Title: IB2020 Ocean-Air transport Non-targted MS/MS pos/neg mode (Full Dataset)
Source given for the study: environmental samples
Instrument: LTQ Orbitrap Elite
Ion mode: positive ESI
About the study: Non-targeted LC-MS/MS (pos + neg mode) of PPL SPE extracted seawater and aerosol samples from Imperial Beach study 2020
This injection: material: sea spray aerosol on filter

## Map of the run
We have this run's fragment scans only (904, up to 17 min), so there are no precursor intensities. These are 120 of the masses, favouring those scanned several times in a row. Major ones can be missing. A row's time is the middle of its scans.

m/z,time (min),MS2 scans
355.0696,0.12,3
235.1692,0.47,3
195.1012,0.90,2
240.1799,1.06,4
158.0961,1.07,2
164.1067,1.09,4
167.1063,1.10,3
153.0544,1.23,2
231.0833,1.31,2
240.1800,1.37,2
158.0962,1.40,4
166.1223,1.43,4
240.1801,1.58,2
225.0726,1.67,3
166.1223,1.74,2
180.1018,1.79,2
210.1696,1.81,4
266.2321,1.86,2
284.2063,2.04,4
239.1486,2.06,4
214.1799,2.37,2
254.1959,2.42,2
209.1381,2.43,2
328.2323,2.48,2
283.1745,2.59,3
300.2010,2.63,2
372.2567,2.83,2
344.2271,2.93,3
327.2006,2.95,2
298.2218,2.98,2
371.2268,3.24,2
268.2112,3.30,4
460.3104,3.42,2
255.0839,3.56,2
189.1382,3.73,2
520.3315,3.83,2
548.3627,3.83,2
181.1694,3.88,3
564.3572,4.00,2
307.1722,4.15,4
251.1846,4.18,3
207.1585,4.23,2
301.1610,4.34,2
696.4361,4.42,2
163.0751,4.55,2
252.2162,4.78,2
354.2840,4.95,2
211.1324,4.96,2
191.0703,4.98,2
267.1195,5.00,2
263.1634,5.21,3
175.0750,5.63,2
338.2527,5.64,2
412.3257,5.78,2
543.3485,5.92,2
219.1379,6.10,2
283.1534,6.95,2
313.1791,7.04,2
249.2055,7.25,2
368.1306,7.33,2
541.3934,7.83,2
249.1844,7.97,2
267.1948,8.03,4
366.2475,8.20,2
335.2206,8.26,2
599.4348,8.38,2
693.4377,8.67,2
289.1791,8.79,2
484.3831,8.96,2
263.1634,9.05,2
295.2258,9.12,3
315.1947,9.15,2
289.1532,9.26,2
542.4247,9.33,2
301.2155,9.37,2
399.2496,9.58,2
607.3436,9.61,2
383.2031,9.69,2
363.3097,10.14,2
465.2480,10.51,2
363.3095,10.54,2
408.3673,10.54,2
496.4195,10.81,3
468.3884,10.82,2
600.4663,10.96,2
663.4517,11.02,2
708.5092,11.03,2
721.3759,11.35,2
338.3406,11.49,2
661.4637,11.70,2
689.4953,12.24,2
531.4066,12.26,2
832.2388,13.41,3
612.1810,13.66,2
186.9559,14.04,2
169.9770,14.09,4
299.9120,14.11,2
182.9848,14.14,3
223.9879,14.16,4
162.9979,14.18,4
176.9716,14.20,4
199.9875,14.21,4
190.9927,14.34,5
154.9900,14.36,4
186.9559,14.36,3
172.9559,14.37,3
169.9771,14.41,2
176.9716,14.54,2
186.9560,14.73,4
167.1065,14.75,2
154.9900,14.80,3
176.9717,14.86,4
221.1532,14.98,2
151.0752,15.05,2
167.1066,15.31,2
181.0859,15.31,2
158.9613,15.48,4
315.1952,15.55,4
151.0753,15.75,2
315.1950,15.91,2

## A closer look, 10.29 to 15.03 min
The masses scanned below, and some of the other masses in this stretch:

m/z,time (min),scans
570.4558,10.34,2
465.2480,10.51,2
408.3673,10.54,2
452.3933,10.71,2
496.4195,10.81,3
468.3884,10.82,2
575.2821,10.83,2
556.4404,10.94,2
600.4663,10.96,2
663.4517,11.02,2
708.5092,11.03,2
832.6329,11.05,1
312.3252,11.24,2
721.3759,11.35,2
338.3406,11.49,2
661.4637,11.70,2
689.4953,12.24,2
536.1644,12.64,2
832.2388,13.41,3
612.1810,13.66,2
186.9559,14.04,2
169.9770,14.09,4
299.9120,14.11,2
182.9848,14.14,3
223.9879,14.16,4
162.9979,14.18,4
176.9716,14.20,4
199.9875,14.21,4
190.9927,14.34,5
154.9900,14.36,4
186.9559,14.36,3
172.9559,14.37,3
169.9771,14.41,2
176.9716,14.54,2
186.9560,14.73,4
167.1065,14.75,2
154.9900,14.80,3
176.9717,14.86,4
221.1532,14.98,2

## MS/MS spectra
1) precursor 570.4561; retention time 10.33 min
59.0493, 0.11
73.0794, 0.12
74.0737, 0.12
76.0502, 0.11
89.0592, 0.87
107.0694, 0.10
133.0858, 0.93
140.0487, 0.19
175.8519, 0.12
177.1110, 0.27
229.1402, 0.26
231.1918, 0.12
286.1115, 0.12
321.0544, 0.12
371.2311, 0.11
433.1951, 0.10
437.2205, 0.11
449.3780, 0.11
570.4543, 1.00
The ion is C29H64NO9+. (p = 0.98) Class: Organooxygen compounds. A better scan would help confirm this.

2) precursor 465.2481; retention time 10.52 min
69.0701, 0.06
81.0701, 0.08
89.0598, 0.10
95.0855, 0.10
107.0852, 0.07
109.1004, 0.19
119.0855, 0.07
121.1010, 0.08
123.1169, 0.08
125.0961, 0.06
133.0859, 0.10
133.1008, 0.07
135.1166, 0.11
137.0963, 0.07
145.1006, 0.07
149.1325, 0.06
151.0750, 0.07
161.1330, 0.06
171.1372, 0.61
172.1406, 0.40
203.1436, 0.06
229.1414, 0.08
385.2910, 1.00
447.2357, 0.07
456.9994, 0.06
Ion formula probably C25H37O8+. A better scan would help confirm this.

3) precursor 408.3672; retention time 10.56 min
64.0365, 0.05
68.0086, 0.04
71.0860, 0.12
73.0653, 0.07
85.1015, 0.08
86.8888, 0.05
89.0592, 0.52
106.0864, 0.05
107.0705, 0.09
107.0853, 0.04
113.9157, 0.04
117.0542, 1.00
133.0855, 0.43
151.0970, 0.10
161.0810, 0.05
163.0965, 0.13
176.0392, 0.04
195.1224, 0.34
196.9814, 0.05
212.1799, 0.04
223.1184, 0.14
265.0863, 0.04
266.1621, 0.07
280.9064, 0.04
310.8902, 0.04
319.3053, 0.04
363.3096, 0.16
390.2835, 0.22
Peaks explained: 363.3096 C20H43O5+, 195.1224 C8H19O5+, 163.0965 C7H15O4+, 117.0542 C5H9O3+. Likely formula C22H46O5 ([M+NH4]+, ion C22H50NO5+). (p = 0.83).
Structure candidates for C22H46O5 [M+NH4]+, most likely first:
- 2-[2-[2-(2-tetradecoxyethoxy)ethoxy]ethoxy]ethanol, CCCCCCCCCCCCCCOCCOCCOCCOCCO 49%
- something else 51%

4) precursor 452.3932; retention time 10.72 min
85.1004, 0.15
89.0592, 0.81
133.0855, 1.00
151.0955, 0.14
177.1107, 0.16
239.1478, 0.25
Fragments: 239.1478 C10H23O6+, 151.0955 C6H15O4+, 85.1004 C6H13+. [M+NH4]+ of C24H50O6; probably CCCCCCCCCCCCCCOCCOCCOCCOCCOCCO or a near isomer. (p = 0.73)

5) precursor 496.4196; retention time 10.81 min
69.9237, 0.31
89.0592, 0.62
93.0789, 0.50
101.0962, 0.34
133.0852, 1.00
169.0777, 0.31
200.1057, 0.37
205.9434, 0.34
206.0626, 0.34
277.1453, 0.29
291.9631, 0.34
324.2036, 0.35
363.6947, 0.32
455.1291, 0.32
Ion formula probably C26H58NO7+. A better scan would help confirm this.

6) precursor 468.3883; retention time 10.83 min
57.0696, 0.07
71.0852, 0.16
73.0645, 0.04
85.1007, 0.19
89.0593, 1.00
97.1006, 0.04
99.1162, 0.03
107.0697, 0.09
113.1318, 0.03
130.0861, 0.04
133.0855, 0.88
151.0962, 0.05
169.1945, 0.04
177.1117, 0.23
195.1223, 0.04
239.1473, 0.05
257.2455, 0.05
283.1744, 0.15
Assigned product ions: 283.1744 C12H27O7+, 85.1007 C6H13+, 71.0852 C5H11+. [M+NH4]+ of C24H50O7; a weak lead is Hexaethylene glycol monododecyl ether, CCCCCCCCCCCCOCCOCCOCCOCCOCCOCCO or something close to it. (p = 0.56)

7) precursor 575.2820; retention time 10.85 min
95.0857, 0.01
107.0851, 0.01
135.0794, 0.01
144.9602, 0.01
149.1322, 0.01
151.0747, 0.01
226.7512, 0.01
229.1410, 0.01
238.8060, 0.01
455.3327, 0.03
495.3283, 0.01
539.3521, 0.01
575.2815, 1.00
Small ions: 151.0747 C9H11O2+, 149.1322 C11H17+, 107.0851 C8H11+.

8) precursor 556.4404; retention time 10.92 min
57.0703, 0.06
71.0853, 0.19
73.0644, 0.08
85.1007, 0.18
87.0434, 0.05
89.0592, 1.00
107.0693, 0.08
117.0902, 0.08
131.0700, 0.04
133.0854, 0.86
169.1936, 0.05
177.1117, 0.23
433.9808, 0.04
Assigned ions: 133.0854 C6H13O3+, 89.0592 C4H9O2+. [M+NH4]+ of C28H58O9; probably Octaethylene glycol monododecyl ether, CCCCCCCCCCCCOCCOCCOCCOCCOCCOCCOCCOCCO or a near isomer. (p = 0.74)

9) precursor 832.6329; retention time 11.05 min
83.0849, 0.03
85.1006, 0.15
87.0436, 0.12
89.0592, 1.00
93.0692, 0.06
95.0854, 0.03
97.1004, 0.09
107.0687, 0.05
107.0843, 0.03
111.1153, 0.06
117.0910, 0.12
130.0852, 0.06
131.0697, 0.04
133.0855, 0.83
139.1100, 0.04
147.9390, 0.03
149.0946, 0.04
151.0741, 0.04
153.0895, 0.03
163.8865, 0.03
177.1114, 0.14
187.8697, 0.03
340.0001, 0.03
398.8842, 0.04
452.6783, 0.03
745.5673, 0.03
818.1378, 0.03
Likely formula C42H86O14 ([M+NH4]+, ion C42H90NO14+). (p = 0.93) Class: Organooxygen compounds.

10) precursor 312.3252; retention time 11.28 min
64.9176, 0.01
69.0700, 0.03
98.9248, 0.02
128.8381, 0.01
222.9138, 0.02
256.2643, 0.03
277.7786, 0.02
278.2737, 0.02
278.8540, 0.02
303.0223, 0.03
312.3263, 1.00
Ion formula probably C20H42NO+. A better scan would help confirm this.

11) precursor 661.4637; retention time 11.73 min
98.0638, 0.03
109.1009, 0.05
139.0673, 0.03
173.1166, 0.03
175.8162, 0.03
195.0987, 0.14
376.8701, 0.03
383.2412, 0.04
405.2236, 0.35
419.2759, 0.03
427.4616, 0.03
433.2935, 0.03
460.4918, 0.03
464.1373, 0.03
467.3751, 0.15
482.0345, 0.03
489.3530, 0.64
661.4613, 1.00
Assigned product ions: 489.3530 C28H50NaO5+, 405.2236 C21H34NaO6+, 195.0987 C9H16NaO3+. Ion formula probably C37H66NaO8+.

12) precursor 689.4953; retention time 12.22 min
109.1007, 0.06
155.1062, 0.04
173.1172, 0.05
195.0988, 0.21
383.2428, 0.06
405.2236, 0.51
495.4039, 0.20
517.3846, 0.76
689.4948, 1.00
Fragments: 517.3846 C30H54NaO5+, 405.2236 C21H34NaO6+, 195.0988 C9H16NaO3+. Ion formula probably C39H70NaO8+.

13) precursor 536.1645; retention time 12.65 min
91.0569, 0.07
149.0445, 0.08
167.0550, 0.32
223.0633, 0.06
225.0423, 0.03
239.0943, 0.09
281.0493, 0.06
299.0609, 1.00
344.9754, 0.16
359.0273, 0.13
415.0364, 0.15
Reads as siloxane background ion. (p = 0.95)

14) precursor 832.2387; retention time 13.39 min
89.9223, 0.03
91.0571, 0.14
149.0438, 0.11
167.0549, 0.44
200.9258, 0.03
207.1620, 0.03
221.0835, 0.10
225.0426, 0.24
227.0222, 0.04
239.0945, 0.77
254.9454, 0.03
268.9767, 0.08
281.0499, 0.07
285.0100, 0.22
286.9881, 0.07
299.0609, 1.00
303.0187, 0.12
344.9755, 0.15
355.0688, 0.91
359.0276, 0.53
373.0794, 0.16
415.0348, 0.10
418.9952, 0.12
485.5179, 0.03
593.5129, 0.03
Reads as siloxane background ion. (p = 0.95)

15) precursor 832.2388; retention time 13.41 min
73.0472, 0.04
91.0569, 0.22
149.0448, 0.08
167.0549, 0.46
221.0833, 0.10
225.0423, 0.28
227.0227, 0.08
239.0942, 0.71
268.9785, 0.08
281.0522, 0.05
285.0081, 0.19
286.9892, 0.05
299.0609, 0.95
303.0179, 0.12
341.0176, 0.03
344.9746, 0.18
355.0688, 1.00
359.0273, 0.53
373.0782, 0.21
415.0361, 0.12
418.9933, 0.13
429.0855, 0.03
Reads as siloxane background ion. (p = 0.95)

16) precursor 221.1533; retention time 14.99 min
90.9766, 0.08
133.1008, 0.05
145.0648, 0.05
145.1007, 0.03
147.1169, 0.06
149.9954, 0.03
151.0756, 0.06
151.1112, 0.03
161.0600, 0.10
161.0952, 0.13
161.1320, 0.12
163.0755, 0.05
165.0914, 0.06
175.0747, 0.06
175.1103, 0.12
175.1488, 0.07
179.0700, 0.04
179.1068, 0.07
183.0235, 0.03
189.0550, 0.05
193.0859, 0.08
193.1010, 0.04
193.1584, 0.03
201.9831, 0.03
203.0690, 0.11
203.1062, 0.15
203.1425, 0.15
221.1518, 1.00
Fragments: 203.1425 C14H19O+, 179.1068 C11H15O2+, 175.1103 C12H15O+, 161.1320 C12H17+, 161.0952 C11H13O+, 151.0756 C9H11O2+. The ion is C14H21O2+.

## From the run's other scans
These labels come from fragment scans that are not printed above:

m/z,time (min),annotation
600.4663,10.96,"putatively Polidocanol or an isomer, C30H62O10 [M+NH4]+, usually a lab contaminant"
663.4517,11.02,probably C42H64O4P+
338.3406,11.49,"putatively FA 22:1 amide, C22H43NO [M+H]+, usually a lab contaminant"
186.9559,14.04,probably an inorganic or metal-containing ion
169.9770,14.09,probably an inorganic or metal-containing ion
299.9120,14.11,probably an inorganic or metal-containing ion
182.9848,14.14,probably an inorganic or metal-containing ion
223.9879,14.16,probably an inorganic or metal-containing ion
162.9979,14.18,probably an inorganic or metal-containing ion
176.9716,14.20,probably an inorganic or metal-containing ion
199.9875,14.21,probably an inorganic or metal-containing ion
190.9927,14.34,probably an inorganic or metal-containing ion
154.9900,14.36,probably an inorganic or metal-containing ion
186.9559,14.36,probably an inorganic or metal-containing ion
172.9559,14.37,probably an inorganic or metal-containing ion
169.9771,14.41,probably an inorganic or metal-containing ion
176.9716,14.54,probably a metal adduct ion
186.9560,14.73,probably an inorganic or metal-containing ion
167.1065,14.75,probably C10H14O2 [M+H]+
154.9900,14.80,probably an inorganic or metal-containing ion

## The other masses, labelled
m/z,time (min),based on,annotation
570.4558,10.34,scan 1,probably C29H64NO9+
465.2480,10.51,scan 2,tentatively C25H37O8+
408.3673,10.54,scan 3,"probably C22H46O5 [M+NH4]+, in a PEG-type series, so probably a contaminant"
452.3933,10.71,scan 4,"likely CCCCCCCCCCCCCCOCCOCCOCCOCCOCCO or an isomer, C24H50O6 [M+NH4]+, usually a lab contaminant"
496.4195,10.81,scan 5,"tentatively C26H58NO7+, in a PEG-type series, so probably a contaminant"
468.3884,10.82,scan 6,"tentatively Hexaethylene glycol monododecyl ether or an isomer, C24H50O7 [M+NH4]+, usually a lab contaminant"
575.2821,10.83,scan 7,unassigned
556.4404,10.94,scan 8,"likely Octaethylene glycol monododecyl ether or an isomer, C28H58O9 [M+NH4]+, usually a lab contaminant"
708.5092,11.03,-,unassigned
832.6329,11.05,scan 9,probably C42H86O14 [M+NH4]+
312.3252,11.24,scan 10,tentatively C20H42NO+
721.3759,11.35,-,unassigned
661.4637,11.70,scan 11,tentatively C37H66NaO8+
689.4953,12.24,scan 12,tentatively C39H70NaO8+
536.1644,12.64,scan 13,probably a siloxane background ion
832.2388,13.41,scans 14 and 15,probably a siloxane background ion
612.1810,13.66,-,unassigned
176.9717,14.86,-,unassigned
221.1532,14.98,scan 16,probably C14H21O2+